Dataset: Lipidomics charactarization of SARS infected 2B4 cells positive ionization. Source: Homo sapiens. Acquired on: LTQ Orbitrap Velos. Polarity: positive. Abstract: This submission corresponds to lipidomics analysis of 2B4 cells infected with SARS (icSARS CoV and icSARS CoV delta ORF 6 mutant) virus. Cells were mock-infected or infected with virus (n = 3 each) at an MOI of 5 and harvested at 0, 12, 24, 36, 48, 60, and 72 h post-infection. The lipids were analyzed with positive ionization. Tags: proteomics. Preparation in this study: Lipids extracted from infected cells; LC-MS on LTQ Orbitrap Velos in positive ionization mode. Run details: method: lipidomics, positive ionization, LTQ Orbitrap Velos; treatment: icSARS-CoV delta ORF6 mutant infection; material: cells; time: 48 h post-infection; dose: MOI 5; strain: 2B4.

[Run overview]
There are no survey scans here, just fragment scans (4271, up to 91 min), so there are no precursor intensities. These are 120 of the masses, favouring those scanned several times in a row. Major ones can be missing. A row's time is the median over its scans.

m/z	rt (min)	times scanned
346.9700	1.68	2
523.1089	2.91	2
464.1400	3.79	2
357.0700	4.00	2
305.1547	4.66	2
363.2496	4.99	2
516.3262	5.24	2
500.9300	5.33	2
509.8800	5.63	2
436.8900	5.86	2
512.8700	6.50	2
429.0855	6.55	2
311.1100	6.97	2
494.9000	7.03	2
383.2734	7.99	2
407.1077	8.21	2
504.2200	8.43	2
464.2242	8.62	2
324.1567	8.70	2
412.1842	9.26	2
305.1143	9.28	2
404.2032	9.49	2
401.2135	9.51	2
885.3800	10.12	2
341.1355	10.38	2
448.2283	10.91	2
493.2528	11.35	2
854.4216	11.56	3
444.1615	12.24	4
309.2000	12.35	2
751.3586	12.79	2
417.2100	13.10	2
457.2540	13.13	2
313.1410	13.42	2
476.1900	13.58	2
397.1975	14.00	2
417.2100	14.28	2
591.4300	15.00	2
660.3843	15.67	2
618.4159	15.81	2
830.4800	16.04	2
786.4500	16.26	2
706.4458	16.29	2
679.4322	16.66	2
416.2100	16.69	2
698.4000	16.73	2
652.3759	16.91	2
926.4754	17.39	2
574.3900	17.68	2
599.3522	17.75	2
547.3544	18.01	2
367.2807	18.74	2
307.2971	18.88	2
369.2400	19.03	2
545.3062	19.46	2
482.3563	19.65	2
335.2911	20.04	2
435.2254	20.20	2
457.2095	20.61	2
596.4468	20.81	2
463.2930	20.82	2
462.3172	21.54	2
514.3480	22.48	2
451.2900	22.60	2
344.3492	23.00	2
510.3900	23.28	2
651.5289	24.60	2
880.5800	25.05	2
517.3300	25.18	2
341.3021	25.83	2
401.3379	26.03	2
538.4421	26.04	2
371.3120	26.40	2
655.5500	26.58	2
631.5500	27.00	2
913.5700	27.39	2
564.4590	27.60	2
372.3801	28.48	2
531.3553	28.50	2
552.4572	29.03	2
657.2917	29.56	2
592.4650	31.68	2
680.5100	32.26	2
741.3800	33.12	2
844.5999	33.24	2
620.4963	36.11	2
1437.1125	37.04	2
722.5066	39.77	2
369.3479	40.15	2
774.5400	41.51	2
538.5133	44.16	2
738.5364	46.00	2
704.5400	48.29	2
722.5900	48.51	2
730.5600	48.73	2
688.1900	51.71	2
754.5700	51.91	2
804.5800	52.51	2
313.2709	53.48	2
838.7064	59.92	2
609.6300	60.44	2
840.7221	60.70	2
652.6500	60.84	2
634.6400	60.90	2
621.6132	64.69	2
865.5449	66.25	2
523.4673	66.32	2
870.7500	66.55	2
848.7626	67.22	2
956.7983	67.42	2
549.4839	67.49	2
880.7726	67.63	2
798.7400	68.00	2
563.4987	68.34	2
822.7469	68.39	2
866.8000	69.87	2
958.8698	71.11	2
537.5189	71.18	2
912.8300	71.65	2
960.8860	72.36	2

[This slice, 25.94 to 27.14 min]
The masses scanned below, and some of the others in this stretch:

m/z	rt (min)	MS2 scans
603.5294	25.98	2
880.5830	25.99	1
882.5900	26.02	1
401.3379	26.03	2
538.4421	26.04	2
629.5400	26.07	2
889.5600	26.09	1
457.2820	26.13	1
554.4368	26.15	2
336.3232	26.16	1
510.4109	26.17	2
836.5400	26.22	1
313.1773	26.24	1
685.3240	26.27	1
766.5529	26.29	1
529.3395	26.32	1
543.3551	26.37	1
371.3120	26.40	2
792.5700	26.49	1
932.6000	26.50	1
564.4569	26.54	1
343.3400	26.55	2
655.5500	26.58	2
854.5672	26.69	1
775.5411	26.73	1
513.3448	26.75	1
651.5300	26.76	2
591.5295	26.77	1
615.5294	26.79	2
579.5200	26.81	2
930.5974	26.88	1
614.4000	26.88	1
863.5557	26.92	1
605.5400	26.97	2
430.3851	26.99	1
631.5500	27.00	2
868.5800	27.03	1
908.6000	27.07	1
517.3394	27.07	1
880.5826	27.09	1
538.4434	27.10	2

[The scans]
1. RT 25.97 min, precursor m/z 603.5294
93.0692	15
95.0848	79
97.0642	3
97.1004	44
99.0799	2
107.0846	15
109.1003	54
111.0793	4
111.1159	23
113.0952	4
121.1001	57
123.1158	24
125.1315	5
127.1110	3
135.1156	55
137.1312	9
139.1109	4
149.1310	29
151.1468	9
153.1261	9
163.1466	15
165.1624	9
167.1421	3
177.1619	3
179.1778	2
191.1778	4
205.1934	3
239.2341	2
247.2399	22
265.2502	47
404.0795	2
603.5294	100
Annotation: Likely formula C39H72O5 ([M+H-H2O]+, ion C39H71O4+). (p = 0.96). Class: Glycerolipids.
Peak assignments:
  m/z 93.0692 C7H9+
  m/z 95.0848 C7H11+
  m/z 97.1004 C7H13+
  m/z 107.0846 C8H11+
  m/z 109.1003 C8H13+
  m/z 111.0793 C7H11O+
  m/z 111.1159 C8H15+
  m/z 113.0952 C7H13O+
  m/z 121.1001 C9H13+
  m/z 123.1158 C9H15+
  m/z 125.1315 C9H17+
  m/z 135.1156 C10H15+
  m/z 137.1312 C10H17+
  m/z 139.1109 C9H15O+
  m/z 149.1310 C11H17+
  m/z 151.1468 C11H19+
  m/z 153.1261 C10H17O+
  m/z 163.1466 C12H19+
  m/z 165.1624 C12H21+
  m/z 191.1778 C14H23+
  m/z 247.2399 C18H31+
  m/z 265.2502 C18H33O+
  m/z 603.5294 C39H71O4+ (precursor)

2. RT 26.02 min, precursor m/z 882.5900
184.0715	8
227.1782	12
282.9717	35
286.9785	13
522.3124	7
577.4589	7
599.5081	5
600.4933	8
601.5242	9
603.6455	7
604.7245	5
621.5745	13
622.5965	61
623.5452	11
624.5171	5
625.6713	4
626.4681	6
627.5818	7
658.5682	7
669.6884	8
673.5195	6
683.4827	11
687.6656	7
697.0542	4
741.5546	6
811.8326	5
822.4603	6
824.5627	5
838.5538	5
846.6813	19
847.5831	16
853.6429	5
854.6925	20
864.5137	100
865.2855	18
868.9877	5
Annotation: Best ion formula, uncertain: C45H87NO13P+. The selected precursor is its M+2 isotope peak.

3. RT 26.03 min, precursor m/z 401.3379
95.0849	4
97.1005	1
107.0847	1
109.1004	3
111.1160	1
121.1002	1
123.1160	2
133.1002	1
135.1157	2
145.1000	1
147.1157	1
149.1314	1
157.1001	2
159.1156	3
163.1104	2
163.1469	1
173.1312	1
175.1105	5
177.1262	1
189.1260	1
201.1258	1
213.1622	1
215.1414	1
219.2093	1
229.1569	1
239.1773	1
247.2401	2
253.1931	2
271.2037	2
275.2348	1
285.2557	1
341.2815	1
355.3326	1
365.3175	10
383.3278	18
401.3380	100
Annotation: The ion is C27H45O2+. (p = 1.00). Class: Steroids and steroid derivatives.
Peak assignments:
  m/z 95.0849 C7H11+
  m/z 97.1005 C7H13+
  m/z 107.0847 C8H11+
  m/z 109.1004 C8H13+
  m/z 111.1160 C8H15+
  m/z 121.1002 C9H13+
  m/z 123.1160 C9H15+
  m/z 133.1002 C10H13+
  m/z 135.1157 C10H15+
  m/z 145.1000 C11H13+
  m/z 147.1157 C11H15+
  m/z 149.1314 C11H17+
  m/z 157.1001 C12H13+
  m/z 159.1156 C12H15+
  m/z 163.1104 C11H15O+
  m/z 163.1469 C12H19+
  m/z 173.1312 C13H17+
  m/z 175.1105 C12H15O+
  m/z 177.1262 C12H17O+
  m/z 189.1260 C13H17O+
  m/z 201.1258 C14H17O+
  m/z 213.1622 C16H21+ (loss of C11H24O2)
  m/z 215.1414 C15H19O+ (loss of C12H26O)
  m/z 219.2093 C16H27+ (loss of C11H18O2)
  m/z 229.1569 C16H21O+ (loss of C11H24O)
  m/z 247.2401 C18H31+ (loss of C9H14O2)
  m/z 271.2037 C19H27O+ (loss of C8H18O)
  m/z 275.2348 C19H31O+ (loss of C8H14O)
  m/z 285.2557 C21H33+ (loss of C6H12O2)
  m/z 341.2815 C24H37O+ (loss of C3H8O)
  m/z 355.3326 C26H43+ (loss of CH2O2)
  m/z 365.3175 C27H41+ (loss of 2 H2O)
  m/z 383.3278 C27H43O+ (loss of H2O)
  m/z 401.3380 C27H45O2+ (precursor)

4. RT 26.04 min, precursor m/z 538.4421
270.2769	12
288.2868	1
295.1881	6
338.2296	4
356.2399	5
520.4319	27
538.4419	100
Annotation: Best ion formula, uncertain: C32H60NO5+. (p = 0.88).
Peak assignments:
  m/z 270.2769 C17H36NO+
  m/z 288.2868 C17H38NO2+
  m/z 295.1881 C17H27O4+
  m/z 338.2296 C19H32NO4+
  m/z 356.2399 C19H34NO5+ (loss of C13H26)
  m/z 520.4319 C32H58NO4+ (loss of H2O)
  m/z 538.4419 C32H60NO5+ (precursor)

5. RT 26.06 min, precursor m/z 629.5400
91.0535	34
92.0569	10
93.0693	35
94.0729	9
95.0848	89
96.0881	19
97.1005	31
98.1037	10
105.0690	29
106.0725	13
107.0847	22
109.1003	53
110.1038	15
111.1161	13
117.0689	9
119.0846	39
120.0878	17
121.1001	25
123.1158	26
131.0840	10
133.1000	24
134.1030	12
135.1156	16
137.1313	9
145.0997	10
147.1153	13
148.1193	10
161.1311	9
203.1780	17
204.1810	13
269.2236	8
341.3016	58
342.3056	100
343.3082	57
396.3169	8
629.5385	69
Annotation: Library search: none. No formula scored well. By mass alone: 161.1311 C12H17+, 147.1153 C11H15+, 145.0997 C11H13+, 137.1313 C10H17+, 135.1156 C10H15+, 133.1000 C10H13+, 131.0840 C10H11+, 123.1158 C9H15+, 121.1001 C9H13+, 119.0846 C9H11+, 117.0689 C9H9+, 111.1161 C8H15+, 109.1003 C8H13+, 107.0847 C8H11+, 105.0690 C8H9+, 97.1005 C7H13+, 95.0848 C7H11+, 93.0693 C7H9+, 91.0535 C7H7+. Possible markers: 91.0535 (benzyl or tropylium).

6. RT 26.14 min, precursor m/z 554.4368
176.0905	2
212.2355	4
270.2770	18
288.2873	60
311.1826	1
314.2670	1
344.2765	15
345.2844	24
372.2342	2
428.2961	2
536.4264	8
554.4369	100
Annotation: Best ion formula, uncertain: C32H60NO6+. (p = 0.82).
Peak assignments:
  m/z 212.2355 C14H30N+
  m/z 270.2770 C17H36NO+
  m/z 288.2873 C17H38NO2+
  m/z 344.2765 C19H38NO4+
  m/z 372.2342 C19H34NO6+ (loss of C13H26)
  m/z 536.4264 C32H58NO5+ (loss of H2O)
  m/z 554.4369 C32H60NO6+ (precursor)

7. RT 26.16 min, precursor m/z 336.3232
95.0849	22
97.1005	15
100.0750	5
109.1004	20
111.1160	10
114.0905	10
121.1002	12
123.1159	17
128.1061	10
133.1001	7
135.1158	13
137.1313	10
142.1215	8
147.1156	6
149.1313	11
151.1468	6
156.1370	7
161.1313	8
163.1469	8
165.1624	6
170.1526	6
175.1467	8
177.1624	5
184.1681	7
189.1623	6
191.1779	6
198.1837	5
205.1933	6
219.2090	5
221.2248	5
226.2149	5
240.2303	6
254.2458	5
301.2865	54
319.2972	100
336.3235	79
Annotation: The ion is C22H42NO+. (p = 0.99).
Peak assignments:
  m/z 95.0849 C7H11+
  m/z 97.1005 C7H13+
  m/z 100.0750 C5H10NO+
  m/z 109.1004 C8H13+
  m/z 111.1160 C8H15+
  m/z 114.0905 C6H12NO+
  m/z 121.1002 C9H13+
  m/z 123.1159 C9H15+
  m/z 128.1061 C7H14NO+
  m/z 133.1001 C10H13+
  m/z 135.1158 C10H15+
  m/z 137.1313 C10H17+ (loss of C12H25NO)
  m/z 142.1215 C8H16NO+ (loss of C14H26)
  m/z 147.1156 C11H15+
  m/z 149.1313 C11H17+ (loss of C11H25NO)
  m/z 151.1468 C11H19+ (loss of C11H23NO)
  m/z 156.1370 C9H18NO+ (loss of C13H24)
  m/z 161.1313 C12H17+
  m/z 163.1469 C12H19+ (loss of C10H23NO)
  m/z 165.1624 C12H21+ (loss of C10H21NO)
  m/z 170.1526 C10H20NO+ (loss of C12H22)
  m/z 175.1467 C13H19+
  m/z 177.1624 C13H21+ (loss of C9H21NO)
  m/z 184.1681 C11H22NO+ (loss of C11H20)
  m/z 191.1779 C14H23+ (loss of C8H19NO)
  m/z 198.1837 C12H24NO+ (loss of C10H18)
  m/z 205.1933 C15H25+ (loss of C7H17NO)
  m/z 219.2090 C16H27+ (loss of C6H15NO)
  m/z 221.2248 C16H29+ (loss of C6H13NO)
  m/z 226.2149 C14H28NO+ (loss of C8H14)
  m/z 240.2303 C15H30NO+ (loss of C7H12)
  m/z 254.2458 C16H32NO+ (loss of C6H10)
  m/z 301.2865 C22H37+ (loss of H2O + NH3)
  m/z 319.2972 C22H39O+ (loss of NH3)
  m/z 336.3235 C22H42NO+ (precursor)

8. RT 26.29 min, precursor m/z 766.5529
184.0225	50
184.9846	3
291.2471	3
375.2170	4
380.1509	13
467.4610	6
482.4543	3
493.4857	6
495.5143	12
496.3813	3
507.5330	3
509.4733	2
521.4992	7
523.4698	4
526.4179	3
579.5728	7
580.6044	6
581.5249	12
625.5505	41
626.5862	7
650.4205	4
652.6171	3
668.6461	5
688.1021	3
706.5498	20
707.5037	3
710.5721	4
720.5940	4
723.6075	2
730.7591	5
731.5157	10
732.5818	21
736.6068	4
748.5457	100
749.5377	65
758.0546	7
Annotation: Best ion formula, uncertain: C40H81NO10P+. A better scan would help confirm this.

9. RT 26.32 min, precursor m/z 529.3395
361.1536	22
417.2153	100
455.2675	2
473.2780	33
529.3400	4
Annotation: Best ion formula, uncertain: C32H50O4P+. (p = 0.52).
Peak assignments:
  m/z 361.1536 C20H26O4P+ (loss of C12H24)
  m/z 417.2153 C24H34O4P+ (loss of C8H16)
  m/z 473.2780 C28H42O4P+ (loss of C4H8)
  m/z 529.3400 C32H50O4P+ (precursor)

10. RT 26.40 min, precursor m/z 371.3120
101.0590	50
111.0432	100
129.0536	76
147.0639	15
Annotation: [M+H]+ of C22H42O4, probably Di(2-ethylhexyl) adipate, CCCCC(CC)COC(=O)CCCCC(=O)OCC(CC)CCCC. (p = 0.76). Class: Fatty Acyls.
Peak assignments:
  m/z 101.0590 C5H9O2+
  m/z 111.0432 C6H7O2+
  m/z 129.0536 C6H9O3+
  m/z 147.0639 C6H11O4+
Candidates for C22H42O4 [M+H]+, with the chance of each:
  Di(2-ethylhexyl) adipate, CCCCC(CC)COC(=O)CCCCC(=O)OCC(CC)CCCC, p=0.76
  Dioctyl adipate, CCCCCCCCOC(=O)CCCCC(=O)OCCCCCCCC, p=0.07
  none of these, p=0.17

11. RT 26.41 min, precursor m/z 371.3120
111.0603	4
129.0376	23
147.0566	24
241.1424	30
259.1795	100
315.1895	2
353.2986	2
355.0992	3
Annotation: The ion is C22H43O4+. A better scan would help confirm this. Some main peaks are unassigned, so the spectrum may be mixed.

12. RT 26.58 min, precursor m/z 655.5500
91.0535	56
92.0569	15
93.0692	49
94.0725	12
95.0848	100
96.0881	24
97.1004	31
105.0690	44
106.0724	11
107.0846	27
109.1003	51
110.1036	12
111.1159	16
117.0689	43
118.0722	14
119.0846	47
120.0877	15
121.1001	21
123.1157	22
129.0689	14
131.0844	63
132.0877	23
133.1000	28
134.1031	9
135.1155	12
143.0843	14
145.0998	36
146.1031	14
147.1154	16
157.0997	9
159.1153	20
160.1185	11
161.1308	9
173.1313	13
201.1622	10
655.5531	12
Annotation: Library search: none. Formula candidates: C45H71N2O+ 0.14. By mass alone: 173.1313 C13H17+, 161.1308 C12H17+, 159.1153 C12H15+, 157.0997 C12H13+, 147.1154 C11H15+, 145.0998 C11H13+, 143.0843 C11H11+, 135.1155 C10H15+, 133.1000 C10H13+, 131.0844 C10H11+, 129.0689 C10H9+, 123.1157 C9H15+, 121.1001 C9H13+, 119.0846 C9H11+, 117.0689 C9H9+, 111.1159 C8H15+, 109.1003 C8H13+, 107.0846 C8H11+, 105.0690 C8H9+, 97.1004 C7H13+, 95.0848 C7H11+, 93.0692 C7H9+, 91.0535 C7H7+. Possible markers: 91.0535 (benzyl or tropylium).

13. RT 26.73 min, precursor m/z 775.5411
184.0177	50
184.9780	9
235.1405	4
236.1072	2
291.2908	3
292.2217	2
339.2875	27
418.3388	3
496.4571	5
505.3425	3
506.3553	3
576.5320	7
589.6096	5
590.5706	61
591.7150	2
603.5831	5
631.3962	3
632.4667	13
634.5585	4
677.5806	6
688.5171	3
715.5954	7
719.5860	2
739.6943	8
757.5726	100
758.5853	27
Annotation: Best ion formula, uncertain: C42H80O10P+. Some main peaks are unassigned, so the spectrum may be mixed.

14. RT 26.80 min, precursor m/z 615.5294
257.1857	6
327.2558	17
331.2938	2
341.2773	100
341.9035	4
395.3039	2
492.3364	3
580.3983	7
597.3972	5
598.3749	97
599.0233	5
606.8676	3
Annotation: Best ion formula, uncertain: C40H71O4+. A better scan would help confirm this. Some main peaks are unassigned, so the spectrum may be mixed.

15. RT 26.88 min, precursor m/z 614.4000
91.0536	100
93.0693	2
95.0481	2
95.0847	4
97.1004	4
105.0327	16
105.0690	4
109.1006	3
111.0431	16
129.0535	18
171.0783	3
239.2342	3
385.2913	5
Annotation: Likely formula C36H52O7 ([M+NH4]+, ion C36H56NO7+). (p = 0.86).
Peak assignments:
  m/z 91.0536 C7H7+
  m/z 95.0847 C7H11+
  m/z 105.0327 C7H5O+
  m/z 111.0431 C6H7O2+
  m/z 129.0535 C6H9O3+
  m/z 385.2913 C22H41O5+

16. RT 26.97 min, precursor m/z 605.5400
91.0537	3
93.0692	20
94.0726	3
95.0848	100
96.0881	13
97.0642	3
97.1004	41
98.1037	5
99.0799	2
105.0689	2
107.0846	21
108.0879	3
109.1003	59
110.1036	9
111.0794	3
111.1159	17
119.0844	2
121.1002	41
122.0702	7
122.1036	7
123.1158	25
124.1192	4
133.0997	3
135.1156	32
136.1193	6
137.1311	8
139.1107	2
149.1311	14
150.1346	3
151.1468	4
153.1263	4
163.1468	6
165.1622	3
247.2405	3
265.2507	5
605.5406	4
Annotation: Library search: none. Formula candidates: C34H73N2O6+ 0.26. By mass alone: 163.1468 C12H19+, 149.1311 C11H17+, 137.1311 C10H17+, 135.1156 C10H15+, 123.1158 C9H15+, 122.0702 C6H8N3+, 121.1002 C9H13+, 111.1159 C8H15+, 109.1003 C8H13+, 107.0846 C8H11+, 97.1004 C7H13+, 95.0848 C7H11+, 93.0692 C7H9+.

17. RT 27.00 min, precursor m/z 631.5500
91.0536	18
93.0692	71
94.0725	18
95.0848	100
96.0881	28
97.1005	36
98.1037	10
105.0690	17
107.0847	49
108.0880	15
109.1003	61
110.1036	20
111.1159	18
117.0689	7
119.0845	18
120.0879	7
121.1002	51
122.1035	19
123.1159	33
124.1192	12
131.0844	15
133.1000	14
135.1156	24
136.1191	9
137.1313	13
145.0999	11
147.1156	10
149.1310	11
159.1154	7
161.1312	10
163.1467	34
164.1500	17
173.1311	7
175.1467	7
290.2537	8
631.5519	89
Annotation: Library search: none. Formula candidates: C43H71N2O+ 0.10. By mass alone: 173.1311 C13H17+, 163.1467 C12H19+, 161.1312 C12H17+, 159.1154 C12H15+, 149.1310 C11H17+, 147.1156 C11H15+, 145.0999 C11H13+, 137.1313 C10H17+, 135.1156 C10H15+, 133.1000 C10H13+, 131.0844 C10H11+, 123.1159 C9H15+, 121.1002 C9H13+, 119.0845 C9H11+, 117.0689 C9H9+, 111.1159 C8H15+, 109.1003 C8H13+, 107.0847 C8H11+, 105.0690 C8H9+, 97.1005 C7H13+, 95.0848 C7H11+, 93.0692 C7H9+, 91.0536 C7H7+. Possible markers: 91.0536 (benzyl or tropylium).

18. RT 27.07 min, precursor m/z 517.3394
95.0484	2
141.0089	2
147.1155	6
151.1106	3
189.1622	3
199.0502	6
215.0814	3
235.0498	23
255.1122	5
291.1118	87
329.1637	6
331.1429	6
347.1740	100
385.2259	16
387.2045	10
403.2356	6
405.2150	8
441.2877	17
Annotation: Best ion formula, uncertain: C31H50O4P+. (p = 0.55).
Peak assignments:
  m/z 147.1155 C11H15+
  m/z 199.0502 C9H12O3P+
  m/z 235.0498 C12H12O3P+
  m/z 255.1122 C13H20O3P+
  m/z 291.1118 C16H20O3P+
  m/z 331.1429 C19H24O3P+ (loss of C12H26O)
  m/z 347.1740 C20H28O3P+ (loss of C11H22O)
  m/z 387.2045 C23H32O3P+ (loss of C8H18O)
  m/z 403.2356 C24H36O3P+ (loss of C7H14O)
  m/z 405.2150 C23H34O4P+ (loss of C8H16)

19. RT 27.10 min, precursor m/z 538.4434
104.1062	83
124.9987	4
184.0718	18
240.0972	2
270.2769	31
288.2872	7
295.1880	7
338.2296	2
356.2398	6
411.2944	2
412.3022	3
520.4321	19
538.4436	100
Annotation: Best ion formula, uncertain: C32H60NO5+. (p = 0.88).
Peak assignments:
  m/z 104.1062 C5H14NO+
  m/z 270.2769 C17H36NO+
  m/z 288.2872 C17H38NO2+
  m/z 295.1880 C17H27O4+
  m/z 356.2398 C19H34NO5+ (loss of C13H26)
  m/z 520.4321 C32H58NO4+ (loss of H2O)
  m/z 538.4436 C32H60NO5+ (precursor)

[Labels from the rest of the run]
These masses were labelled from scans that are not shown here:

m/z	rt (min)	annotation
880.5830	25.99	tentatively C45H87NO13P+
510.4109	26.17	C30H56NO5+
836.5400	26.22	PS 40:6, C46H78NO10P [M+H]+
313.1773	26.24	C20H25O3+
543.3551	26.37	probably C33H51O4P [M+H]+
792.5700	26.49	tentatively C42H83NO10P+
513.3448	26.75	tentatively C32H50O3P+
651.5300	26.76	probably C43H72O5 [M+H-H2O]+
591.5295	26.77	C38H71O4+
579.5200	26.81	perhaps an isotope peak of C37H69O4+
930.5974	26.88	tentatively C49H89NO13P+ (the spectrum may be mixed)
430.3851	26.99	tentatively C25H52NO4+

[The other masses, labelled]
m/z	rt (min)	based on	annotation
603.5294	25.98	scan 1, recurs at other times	probably C39H72O5 [M+H-H2O]+ (perhaps background, or a peak's tail)
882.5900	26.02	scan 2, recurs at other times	perhaps an isotope peak of C45H87NO13P+ (perhaps background, or a peak's tail)
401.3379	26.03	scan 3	C27H45O2+
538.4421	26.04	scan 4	tentatively C32H60NO5+
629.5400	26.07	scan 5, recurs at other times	no label (perhaps background, or a peak's tail)
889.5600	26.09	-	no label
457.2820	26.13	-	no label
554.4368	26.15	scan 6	tentatively C32H60NO6+
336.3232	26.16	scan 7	C22H42NO+
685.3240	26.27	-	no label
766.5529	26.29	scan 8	tentatively C40H81NO10P+
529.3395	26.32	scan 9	tentatively C32H50O4P+
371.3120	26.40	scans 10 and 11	likely Di(2-ethylhexyl) adipate, C22H42O4 [M+H]+, usually a lab contaminant
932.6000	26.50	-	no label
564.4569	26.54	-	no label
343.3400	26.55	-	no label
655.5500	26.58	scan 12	no label
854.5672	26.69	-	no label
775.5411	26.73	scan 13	tentatively C42H80O10P+ (the spectrum may be mixed)
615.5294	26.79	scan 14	tentatively C40H71O4+ (the spectrum may be mixed)
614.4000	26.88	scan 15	probably C36H52O7 [M+NH4]+
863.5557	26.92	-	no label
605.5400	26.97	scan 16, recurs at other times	no label (perhaps background, or a peak's tail)
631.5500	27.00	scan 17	no label
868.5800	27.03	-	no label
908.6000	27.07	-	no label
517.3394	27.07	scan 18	tentatively C31H50O4P+
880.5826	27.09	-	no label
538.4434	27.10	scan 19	tentatively C32H60NO5+